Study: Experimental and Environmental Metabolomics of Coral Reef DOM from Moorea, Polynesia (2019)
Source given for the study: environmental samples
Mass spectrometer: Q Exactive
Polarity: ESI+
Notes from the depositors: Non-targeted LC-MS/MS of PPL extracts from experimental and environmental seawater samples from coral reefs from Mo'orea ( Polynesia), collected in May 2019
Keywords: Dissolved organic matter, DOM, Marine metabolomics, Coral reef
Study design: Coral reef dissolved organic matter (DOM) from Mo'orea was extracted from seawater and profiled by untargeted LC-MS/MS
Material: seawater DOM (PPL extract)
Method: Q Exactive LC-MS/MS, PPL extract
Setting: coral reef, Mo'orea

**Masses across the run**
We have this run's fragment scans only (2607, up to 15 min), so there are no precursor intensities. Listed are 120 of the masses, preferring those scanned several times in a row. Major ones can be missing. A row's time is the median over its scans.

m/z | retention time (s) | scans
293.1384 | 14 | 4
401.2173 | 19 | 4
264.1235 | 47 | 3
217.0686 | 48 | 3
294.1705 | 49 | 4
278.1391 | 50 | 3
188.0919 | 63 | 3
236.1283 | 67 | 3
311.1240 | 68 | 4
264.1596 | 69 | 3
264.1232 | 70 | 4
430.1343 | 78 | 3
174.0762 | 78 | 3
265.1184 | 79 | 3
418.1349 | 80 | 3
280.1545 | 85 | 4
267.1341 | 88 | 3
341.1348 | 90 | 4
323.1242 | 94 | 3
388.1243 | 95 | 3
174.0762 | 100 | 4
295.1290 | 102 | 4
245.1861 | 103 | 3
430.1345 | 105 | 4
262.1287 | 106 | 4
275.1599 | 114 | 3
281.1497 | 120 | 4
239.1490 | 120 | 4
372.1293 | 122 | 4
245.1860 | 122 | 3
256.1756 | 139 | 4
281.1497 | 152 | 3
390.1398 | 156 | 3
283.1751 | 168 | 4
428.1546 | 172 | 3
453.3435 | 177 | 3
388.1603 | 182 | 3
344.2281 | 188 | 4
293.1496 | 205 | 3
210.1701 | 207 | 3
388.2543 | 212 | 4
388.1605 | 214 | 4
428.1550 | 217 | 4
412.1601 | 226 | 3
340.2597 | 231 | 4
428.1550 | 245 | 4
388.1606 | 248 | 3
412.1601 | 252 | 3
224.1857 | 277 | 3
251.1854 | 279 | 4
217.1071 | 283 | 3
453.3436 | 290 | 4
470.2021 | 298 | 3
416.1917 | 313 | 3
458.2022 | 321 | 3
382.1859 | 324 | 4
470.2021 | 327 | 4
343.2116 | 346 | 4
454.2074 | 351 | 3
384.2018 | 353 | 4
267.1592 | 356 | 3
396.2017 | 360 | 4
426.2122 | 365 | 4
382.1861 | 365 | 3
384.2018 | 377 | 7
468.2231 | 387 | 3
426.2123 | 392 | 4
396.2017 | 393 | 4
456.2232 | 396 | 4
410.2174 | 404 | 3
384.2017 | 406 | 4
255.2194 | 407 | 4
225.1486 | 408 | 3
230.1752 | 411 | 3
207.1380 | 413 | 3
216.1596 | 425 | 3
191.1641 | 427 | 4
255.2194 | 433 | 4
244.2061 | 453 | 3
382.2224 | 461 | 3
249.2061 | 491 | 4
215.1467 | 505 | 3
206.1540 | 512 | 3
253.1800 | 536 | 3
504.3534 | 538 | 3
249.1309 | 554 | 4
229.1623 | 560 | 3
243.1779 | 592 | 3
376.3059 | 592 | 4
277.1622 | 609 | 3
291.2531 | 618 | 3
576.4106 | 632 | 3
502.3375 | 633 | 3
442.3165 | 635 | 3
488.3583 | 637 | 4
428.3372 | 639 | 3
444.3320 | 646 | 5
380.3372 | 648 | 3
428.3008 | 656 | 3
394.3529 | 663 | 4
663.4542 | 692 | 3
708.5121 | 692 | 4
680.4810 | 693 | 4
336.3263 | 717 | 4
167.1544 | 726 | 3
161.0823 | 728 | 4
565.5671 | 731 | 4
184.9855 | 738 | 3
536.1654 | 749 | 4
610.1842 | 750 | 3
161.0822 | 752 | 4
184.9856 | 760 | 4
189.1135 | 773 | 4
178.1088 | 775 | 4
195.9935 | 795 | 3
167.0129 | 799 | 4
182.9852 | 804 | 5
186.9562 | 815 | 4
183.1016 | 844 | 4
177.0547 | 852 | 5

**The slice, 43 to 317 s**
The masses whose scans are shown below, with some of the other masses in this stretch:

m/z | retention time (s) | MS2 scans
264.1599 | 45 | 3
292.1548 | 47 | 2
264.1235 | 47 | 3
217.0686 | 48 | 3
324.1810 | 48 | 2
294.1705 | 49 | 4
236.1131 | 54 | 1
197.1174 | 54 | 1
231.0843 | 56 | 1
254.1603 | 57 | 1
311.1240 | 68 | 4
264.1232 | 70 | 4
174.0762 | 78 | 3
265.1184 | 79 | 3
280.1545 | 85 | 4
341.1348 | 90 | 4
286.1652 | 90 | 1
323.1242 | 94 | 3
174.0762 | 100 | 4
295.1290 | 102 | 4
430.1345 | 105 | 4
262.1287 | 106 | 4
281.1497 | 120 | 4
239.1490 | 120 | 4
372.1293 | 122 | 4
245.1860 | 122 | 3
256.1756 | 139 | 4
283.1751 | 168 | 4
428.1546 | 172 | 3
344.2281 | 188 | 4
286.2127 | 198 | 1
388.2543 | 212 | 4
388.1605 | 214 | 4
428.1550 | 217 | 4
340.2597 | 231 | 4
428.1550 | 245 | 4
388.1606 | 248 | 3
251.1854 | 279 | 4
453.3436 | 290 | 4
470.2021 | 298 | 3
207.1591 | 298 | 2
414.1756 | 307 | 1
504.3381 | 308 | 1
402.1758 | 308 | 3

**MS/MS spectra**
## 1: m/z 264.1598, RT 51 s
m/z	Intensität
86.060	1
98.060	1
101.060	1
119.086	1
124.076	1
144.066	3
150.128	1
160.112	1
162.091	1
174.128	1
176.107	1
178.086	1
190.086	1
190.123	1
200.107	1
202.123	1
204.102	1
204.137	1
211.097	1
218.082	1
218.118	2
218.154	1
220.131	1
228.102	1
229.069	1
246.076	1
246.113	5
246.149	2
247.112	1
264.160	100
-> Composition C15H22NO3+; not identified further.
Peak assignments:
- m/z 86.060 C4H8NO+
- m/z 98.060 C5H8NO+
- m/z 101.060 C5H9O2+
- m/z 119.086 C9H11+
- m/z 124.076 C7H10NO+
- m/z 144.066 C6H10NO3+
- m/z 150.128 C10H16N+
- m/z 160.112 C11H14N+
- m/z 162.091 C10H12NO+
- m/z 174.128 C12H16N+ loss of C3H6O3
- m/z 176.107 C11H14NO+ loss of C4H8O2
- m/z 178.086 C10H12NO2+ loss of C5H10O
- m/z 190.086 C11H12NO2+ loss of C4H10O
- m/z 190.123 C12H16NO+ loss of C3H6O2
- m/z 200.107 C13H14NO+
- m/z 202.123 C13H16NO+ loss of C2H6O2
- m/z 204.102 C12H14NO2+ loss of C3H8O
- m/z 204.137 C13H18NO+ loss of C2H4O2
- m/z 218.118 C13H16NO2+ loss of C2H6O
- m/z 218.154 C14H20NO+ loss of CH2O2
- m/z 246.149 C15H20NO2+ loss of H2O
- m/z 264.160 C15H22NO3+ precursor

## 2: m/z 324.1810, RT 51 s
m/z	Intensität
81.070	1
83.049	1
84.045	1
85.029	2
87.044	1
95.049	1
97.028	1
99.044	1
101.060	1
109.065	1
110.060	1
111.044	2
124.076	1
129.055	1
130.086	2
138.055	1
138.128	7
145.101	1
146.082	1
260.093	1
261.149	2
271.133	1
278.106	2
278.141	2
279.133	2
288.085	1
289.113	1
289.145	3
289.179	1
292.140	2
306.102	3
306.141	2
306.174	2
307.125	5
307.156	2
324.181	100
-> Best ion formula, uncertain: C17H26NO5+.
Peak assignments:
- m/z 81.070 C6H9+
- m/z 83.049 C5H7O+
- m/z 84.045 C4H6NO+
- m/z 85.029 C4H5O2+
- m/z 87.044 C4H7O2+
- m/z 95.049 C6H7O+
- m/z 97.028 C5H5O2+
- m/z 99.044 C5H7O2+
- m/z 101.060 C5H9O2+
- m/z 109.065 C7H9O+
- m/z 110.060 C6H8NO+
- m/z 111.044 C6H7O2+
- m/z 124.076 C7H10NO+
- m/z 129.055 C6H9O3+
- m/z 130.086 C6H12NO2+
- m/z 138.055 C7H8NO2+
- m/z 138.128 C9H16N+
- m/z 145.101 C11H13+
- m/z 146.082 C6H12NO3+
- m/z 261.149 C16H21O3+ loss of CH5NO2
- m/z 271.133 C17H19O3+ loss of 2 H2O + NH3
- m/z 324.181 C17H26NO5+ precursor

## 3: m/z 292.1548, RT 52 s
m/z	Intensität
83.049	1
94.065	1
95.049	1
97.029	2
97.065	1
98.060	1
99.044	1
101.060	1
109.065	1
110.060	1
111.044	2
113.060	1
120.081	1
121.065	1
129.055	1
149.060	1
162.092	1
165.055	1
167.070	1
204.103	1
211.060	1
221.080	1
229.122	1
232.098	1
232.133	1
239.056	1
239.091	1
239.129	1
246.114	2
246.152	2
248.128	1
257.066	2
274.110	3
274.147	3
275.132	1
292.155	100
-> Best ion formula, uncertain: C16H22NO4+.
Peak assignments:
- m/z 83.049 C5H7O+
- m/z 94.065 C6H8N+
- m/z 95.049 C6H7O+
- m/z 97.029 C5H5O2+
- m/z 97.065 C6H9O+
- m/z 98.060 C5H8NO+
- m/z 99.044 C5H7O2+
- m/z 101.060 C5H9O2+
- m/z 109.065 C7H9O+
- m/z 110.060 C6H8NO+
- m/z 111.044 C6H7O2+
- m/z 113.060 C6H9O2+
- m/z 120.081 C8H10N+
- m/z 121.065 C8H9O+
- m/z 129.055 C6H9O3+
- m/z 149.060 C9H9O2+
- m/z 162.092 C10H12NO+
- m/z 165.055 C9H9O3+
- m/z 167.070 C9H11O3+
- m/z 221.080 C12H13O4+ loss of C4H9N
- m/z 229.122 C15H17O2+ loss of CH5NO2
- m/z 232.133 C14H18NO2+ loss of C2H4O2
- m/z 248.128 C14H18NO3+ loss of C2H4O
- m/z 292.155 C16H22NO4+ precursor

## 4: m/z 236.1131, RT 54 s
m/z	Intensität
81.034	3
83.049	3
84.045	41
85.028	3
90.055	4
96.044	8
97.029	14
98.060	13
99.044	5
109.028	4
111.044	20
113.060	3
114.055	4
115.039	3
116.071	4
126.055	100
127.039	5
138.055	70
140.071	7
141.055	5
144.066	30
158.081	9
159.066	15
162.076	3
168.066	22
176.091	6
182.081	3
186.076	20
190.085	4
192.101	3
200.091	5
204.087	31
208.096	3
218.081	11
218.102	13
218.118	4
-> [M+H]+ of C9H17NO6; probably Methyl 2-acetamido-2-deoxy-glucopyranoside, COC1OC(CO)C(O)C(O)C1NC(C)=O or a near isomer. Class: Organooxygen compounds.
Peak assignments:
- m/z 84.045 C4H6NO+
- m/z 96.044 C5H6NO+
- m/z 97.029 C5H5O2+
- m/z 98.060 C5H8NO+
- m/z 99.044 C5H7O2+
- m/z 111.044 C6H7O2+
- m/z 116.071 C5H10NO2+
- m/z 126.055 C6H8NO2+
- m/z 127.039 C6H7O3+
- m/z 138.055 C7H8NO2+
- m/z 140.071 C7H10NO2+
- m/z 141.055 C7H9O3+
- m/z 144.066 C6H10NO3+ loss of C3H8O3
- m/z 158.081 C7H12NO3+ loss of C2H6O3
- m/z 159.066 C7H11O4+ loss of C2H7NO2
- m/z 168.066 C8H10NO3+
- m/z 176.091 C7H14NO4+ loss of C2H4O2
- m/z 186.076 C8H12NO4+
- m/z 200.091 C9H14NO4+ loss of 2 H2O
- m/z 204.087 C8H14NO5+ loss of CH4O
- m/z 218.102 C9H16NO5+ loss of H2O

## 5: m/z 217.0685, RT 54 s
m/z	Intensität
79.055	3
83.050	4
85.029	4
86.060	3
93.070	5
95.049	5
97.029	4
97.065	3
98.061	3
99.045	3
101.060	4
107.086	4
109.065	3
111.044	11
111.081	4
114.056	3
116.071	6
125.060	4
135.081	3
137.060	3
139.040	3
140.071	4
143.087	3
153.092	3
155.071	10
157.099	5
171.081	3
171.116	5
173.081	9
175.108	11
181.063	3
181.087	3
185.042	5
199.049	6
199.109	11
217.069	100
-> Best ion formula, uncertain: C7H14NaO6+. This scan alone may not settle the call.

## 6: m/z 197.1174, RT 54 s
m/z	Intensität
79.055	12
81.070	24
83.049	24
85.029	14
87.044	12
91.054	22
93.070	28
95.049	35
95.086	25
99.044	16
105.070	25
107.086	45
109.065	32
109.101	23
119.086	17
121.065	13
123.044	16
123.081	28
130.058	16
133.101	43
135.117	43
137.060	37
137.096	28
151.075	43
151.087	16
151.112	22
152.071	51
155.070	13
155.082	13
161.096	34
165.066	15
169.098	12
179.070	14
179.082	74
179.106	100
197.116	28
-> [M+H]+ of C11H16O3; probably Loliolide, CC1(C)CC(O)CC2(C)OC(=O)C=C12 or a near isomer. Class: Benzofurans.
Structure candidates for C11H16O3 [M+H]+, most likely first:
- Loliolide, CC1(C)CC(O)CC2(C)OC(=O)C=C12 0.39
- something else 0.61
Peak assignments:
- m/z 79.055 C6H7+
- m/z 81.070 C6H9+
- m/z 83.049 C5H7O+
- m/z 85.029 C4H5O2+
- m/z 87.044 C4H7O2+
- m/z 91.054 C7H7+
- m/z 93.070 C7H9+
- m/z 95.049 C6H7O+
- m/z 95.086 C7H11+
- m/z 99.044 C5H7O2+ loss of C6H10O
- m/z 105.070 C8H9+ loss of C3H8O3
- m/z 107.086 C8H11+ loss of C3H6O3
- m/z 109.065 C7H9O+ loss of C4H8O2
- m/z 109.101 C8H13+ loss of C3H4O3
- m/z 119.086 C9H11+ loss of C2H6O3
- m/z 121.065 C8H9O+ loss of C3H8O2
- m/z 123.044 C7H7O2+ loss of C4H10O
- m/z 123.081 C8H11O+ loss of C3H6O2
- m/z 133.101 C10H13+ loss of CH2O2 + H2O
- m/z 135.117 C10H15+ loss of CH2O3
- m/z 137.060 C8H9O2+ loss of C3H8O
- m/z 137.096 C9H13O+ loss of C2H4O2
- m/z 151.075 C9H11O2+ loss of C2H6O
- m/z 151.112 C10H15O+ loss of CH2O2
- m/z 155.070 C8H11O3+ loss of C3H6
- m/z 161.096 C11H13O+ loss of 2 H2O
- m/z 179.106 C11H15O2+ loss of H2O
- m/z 197.116 C11H17O3+ precursor

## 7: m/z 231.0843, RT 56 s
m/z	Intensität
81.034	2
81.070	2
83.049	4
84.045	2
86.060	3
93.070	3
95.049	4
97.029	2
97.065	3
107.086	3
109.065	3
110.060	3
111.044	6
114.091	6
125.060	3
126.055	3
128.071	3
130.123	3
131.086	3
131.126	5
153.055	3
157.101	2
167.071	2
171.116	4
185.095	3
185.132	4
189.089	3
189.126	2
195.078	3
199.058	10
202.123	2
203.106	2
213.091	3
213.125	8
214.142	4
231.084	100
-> Mass differences fit CH4O to 199.058. Small ions: 171.116 C13H15+, 157.101 C12H13+, 131.086 C10H11+, 128.071 C6H10NO2+, 126.055 C6H8NO2+, 110.060 C6H8NO+, 107.086 C8H11+, 95.049 C6H7O+, 93.070 C7H9+, 86.060 C4H8NO+, 84.045 C4H6NO+, 81.070 C6H9+, 81.034 C5H5O+.

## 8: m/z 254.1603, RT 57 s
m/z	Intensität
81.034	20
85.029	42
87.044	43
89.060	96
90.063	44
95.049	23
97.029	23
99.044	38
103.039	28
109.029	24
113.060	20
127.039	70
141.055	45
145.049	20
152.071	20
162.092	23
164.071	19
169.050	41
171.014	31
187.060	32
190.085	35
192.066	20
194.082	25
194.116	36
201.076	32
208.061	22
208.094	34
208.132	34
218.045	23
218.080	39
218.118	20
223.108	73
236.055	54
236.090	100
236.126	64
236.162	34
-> Best ion formula, uncertain: C10H24NO6+. This scan alone may not settle the call.

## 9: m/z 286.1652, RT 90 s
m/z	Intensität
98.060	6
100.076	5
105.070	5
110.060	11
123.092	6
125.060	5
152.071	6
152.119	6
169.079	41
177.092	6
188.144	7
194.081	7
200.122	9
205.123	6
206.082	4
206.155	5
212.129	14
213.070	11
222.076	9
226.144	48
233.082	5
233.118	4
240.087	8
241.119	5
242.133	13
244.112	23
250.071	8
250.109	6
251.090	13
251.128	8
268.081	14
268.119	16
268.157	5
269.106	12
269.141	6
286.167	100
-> Mass differences fit H2O + NH3 to 251.128, C2H4O2 to 226.144. Small ions: 152.071 C8H10NO2+, 125.060 C7H9O2+, 123.092 C7H11N2+, 110.060 C6H8NO+, 100.076 C5H10NO+, 98.060 C5H8NO+.

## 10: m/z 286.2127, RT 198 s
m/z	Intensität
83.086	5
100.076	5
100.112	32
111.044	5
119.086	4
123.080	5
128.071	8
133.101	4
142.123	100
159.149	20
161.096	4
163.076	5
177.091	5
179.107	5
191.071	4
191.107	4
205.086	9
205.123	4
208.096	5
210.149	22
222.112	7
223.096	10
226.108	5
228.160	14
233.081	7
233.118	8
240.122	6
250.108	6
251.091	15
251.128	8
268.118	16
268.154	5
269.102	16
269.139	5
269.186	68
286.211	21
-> Likely formula C14H27N3O3 ([M+H]+, ion C14H28N3O3+).
Peak assignments:
- m/z 83.086 C6H11+
- m/z 100.076 C5H10NO+
- m/z 100.112 C6H14N+
- m/z 111.044 C6H7O2+
- m/z 123.080 C8H11O+
- m/z 128.071 C6H10NO2+
- m/z 133.101 C10H13+
- m/z 142.123 C8H16NO+
- m/z 159.149 C8H19N2O+
- m/z 161.096 C11H13O+
- m/z 179.107 C11H15O2+
- m/z 210.149 C12H20NO2+ loss of C2H8N2O
- m/z 228.160 C12H22NO3+ loss of C2H6N2
- m/z 269.186 C14H25N2O3+ loss of NH3
- m/z 286.211 C14H28N3O3+ precursor

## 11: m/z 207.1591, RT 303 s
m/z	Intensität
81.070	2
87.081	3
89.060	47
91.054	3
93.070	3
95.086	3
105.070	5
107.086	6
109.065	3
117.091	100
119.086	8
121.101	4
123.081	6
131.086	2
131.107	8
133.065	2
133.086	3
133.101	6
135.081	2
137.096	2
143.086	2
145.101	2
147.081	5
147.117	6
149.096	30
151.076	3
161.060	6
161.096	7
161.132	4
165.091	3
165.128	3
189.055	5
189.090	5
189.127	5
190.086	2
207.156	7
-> Likely formula C10H22O4 ([M+H]+, ion C10H23O4+). Class: Organooxygen compounds.
Peak assignments:
- m/z 89.060 C4H9O2+
- m/z 105.070 C8H9+
- m/z 107.086 C8H11+
- m/z 117.091 C6H13O2+ loss of C4H10O2
- m/z 119.086 C9H11+
- m/z 121.101 C9H13+
- m/z 123.081 C8H11O+
- m/z 131.107 C7H15O2+ loss of C3H8O2

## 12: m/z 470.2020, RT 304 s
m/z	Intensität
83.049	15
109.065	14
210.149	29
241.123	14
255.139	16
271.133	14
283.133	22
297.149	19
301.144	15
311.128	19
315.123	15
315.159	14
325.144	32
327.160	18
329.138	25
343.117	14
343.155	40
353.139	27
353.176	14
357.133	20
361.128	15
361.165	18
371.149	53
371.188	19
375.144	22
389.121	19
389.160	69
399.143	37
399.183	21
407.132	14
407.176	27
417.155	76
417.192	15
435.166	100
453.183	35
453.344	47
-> Composition C22H32NO10+; not identified further.
Peak assignments:
- m/z 83.049 C5H7O+
- m/z 109.065 C7H9O+
- m/z 210.149 C12H20NO2+
- m/z 241.123 C16H17O2+
- m/z 255.139 C17H19O2+
- m/z 271.133 C17H19O3+
- m/z 297.149 C19H21O3+
- m/z 301.144 C18H21O4+
- m/z 311.128 C19H19O4+
- m/z 315.159 C19H23O4+
- m/z 325.144 C20H21O4+
- m/z 327.160 C20H23O4+
- m/z 329.138 C19H21O5+
- m/z 343.117 C19H19O6+
- m/z 343.155 C20H23O5+
- m/z 353.139 C21H21O5+
- m/z 357.133 C20H21O6+
- m/z 361.128 C19H21O7+
- m/z 361.165 C20H25O6+
- m/z 371.149 C21H23O6+
- m/z 375.144 C20H23O7+
- m/z 389.160 C21H25O7+
- m/z 399.143 C22H23O7+
- m/z 417.155 C22H25O8+ loss of 2 H2O + NH3
- m/z 435.166 C22H27O9+ loss of H2O + NH3

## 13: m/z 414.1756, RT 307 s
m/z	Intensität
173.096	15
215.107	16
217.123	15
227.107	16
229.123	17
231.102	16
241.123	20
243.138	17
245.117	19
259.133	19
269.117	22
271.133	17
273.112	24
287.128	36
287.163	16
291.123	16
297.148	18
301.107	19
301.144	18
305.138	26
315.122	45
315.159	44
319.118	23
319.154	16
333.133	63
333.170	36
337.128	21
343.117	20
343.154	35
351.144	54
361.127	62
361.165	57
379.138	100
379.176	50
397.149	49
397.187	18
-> Likely formula C19H24O9 ([M+NH4]+, ion C19H28NO9+).
Peak assignments:
- m/z 173.096 C12H13O+
- m/z 215.107 C14H15O2+
- m/z 217.123 C14H17O2+
- m/z 227.107 C15H15O2+
- m/z 229.123 C15H17O2+
- m/z 231.102 C14H15O3+
- m/z 241.123 C16H17O2+
- m/z 243.138 C16H19O2+
- m/z 245.117 C15H17O3+
- m/z 259.133 C16H19O3+
- m/z 269.117 C17H17O3+
- m/z 271.133 C17H19O3+
- m/z 273.112 C16H17O4+
- m/z 287.128 C17H19O4+
- m/z 287.163 C18H23O3+
- m/z 291.123 C16H19O5+
- m/z 301.107 C17H17O5+
- m/z 301.144 C18H21O4+
- m/z 305.138 C17H21O5+
- m/z 315.122 C18H19O5+
- m/z 319.118 C17H19O6+
- m/z 319.154 C18H23O5+ loss of CH5NO4
- m/z 333.133 C18H21O6+
- m/z 337.128 C17H21O7+ loss of C2H7NO2
- m/z 343.117 C19H19O6+
- m/z 351.144 C18H23O7+ loss of CH5NO2
- m/z 361.127 C19H21O7+ loss of 2 H2O + NH3
- m/z 379.138 C19H23O8+ loss of H2O + NH3
- m/z 397.149 C19H25O9+ loss of NH3

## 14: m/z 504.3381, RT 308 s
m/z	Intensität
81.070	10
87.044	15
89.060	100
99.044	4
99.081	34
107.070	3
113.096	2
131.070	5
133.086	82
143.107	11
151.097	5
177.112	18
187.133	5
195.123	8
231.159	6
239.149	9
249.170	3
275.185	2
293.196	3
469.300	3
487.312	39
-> Likely formula C22H46O11 ([M+NH4]+, ion C22H50NO11+). Class: Organooxygen compounds.
Peak assignments:
- m/z 81.070 C6H9+
- m/z 87.044 C4H7O2+
- m/z 89.060 C4H9O2+
- m/z 99.081 C6H11O+
- m/z 131.070 C6H11O3+
- m/z 133.086 C6H13O3+
- m/z 143.107 C8H15O2+
- m/z 151.097 C6H15O4+
- m/z 177.112 C8H17O4+
- m/z 187.133 C10H19O3+
- m/z 195.123 C8H19O5+
- m/z 231.159 C12H23O4+
- m/z 239.149 C10H23O6+
- m/z 487.312 C22H47O11+ loss of NH3

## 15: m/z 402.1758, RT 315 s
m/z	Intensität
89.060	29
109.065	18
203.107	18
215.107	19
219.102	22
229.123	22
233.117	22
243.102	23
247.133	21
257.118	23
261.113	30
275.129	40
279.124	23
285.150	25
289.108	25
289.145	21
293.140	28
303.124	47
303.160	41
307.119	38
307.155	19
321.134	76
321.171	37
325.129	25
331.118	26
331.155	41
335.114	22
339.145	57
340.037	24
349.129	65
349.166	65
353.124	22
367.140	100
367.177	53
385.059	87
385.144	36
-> Likely formula C18H24O9 ([M+NH4]+, ion C18H28NO9+).
Peak assignments:
- m/z 89.060 C4H9O2+
- m/z 109.065 C7H9O+
- m/z 203.107 C13H15O2+
- m/z 215.107 C14H15O2+
- m/z 219.102 C13H15O3+
- m/z 229.123 C15H17O2+
- m/z 233.117 C14H17O3+
- m/z 243.102 C15H15O3+
- m/z 247.133 C15H19O3+
- m/z 257.118 C16H17O3+
- m/z 289.145 C17H21O4+
- m/z 303.124 C17H19O5+
- m/z 307.119 C16H19O6+
- m/z 321.134 C17H21O6+
- m/z 325.129 C16H21O7+ loss of C2H7NO2
- m/z 331.118 C18H19O6+
- m/z 349.129 C18H21O7+ loss of 2 H2O + NH3
- m/z 367.140 C18H23O8+ loss of H2O + NH3

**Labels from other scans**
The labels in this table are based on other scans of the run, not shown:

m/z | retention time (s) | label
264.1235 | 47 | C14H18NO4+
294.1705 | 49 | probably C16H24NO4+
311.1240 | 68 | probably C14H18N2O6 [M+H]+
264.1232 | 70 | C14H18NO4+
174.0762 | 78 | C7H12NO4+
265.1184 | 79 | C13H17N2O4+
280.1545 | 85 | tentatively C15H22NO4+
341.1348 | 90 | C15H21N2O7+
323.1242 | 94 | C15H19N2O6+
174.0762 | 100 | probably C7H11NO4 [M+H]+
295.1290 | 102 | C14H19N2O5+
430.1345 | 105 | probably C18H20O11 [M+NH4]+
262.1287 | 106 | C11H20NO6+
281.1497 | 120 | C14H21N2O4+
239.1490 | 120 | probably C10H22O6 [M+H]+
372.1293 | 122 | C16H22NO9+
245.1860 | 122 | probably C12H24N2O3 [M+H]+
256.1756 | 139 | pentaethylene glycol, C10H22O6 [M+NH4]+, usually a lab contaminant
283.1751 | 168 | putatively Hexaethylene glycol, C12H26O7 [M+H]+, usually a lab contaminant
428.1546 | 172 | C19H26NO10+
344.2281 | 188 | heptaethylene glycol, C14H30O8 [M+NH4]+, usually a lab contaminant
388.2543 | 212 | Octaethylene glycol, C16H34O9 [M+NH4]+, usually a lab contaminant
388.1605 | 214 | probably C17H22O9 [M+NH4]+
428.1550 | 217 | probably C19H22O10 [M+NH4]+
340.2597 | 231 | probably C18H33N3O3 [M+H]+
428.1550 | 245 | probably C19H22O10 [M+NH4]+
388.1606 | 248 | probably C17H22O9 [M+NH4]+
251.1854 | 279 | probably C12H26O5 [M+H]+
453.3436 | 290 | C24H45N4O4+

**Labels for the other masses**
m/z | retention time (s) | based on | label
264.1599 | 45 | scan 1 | C15H22NO3+
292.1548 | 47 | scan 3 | tentatively C16H22NO4+
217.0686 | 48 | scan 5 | tentatively C7H14NaO6+
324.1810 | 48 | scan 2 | tentatively C17H26NO5+
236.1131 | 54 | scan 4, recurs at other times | likely Methyl 2-acetamido-2-deoxy-glucopyranoside or an isomer, C9H17NO6 [M+H]+ (perhaps background, or a peak's tail)
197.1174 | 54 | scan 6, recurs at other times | likely Loliolide or an isomer, C11H16O3 [M+H]+ (perhaps background, or a peak's tail)
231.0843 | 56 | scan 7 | unknown
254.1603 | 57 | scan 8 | tentatively C10H24NO6+
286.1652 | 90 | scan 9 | unknown
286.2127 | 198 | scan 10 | probably C14H27N3O3 [M+H]+
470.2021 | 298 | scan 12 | C22H32NO10+
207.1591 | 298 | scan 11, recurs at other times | probably C10H22O4 [M+H]+ (perhaps background, or a peak's tail)
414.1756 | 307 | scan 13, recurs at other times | probably C19H24O9 [M+NH4]+ (perhaps background, or a peak's tail)
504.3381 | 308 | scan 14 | probably C22H46O11 [M+NH4]+, in a PEG-type series, so probably a contaminant
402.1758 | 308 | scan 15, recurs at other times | probably C18H24O9 [M+NH4]+ (perhaps background, or a peak's tail)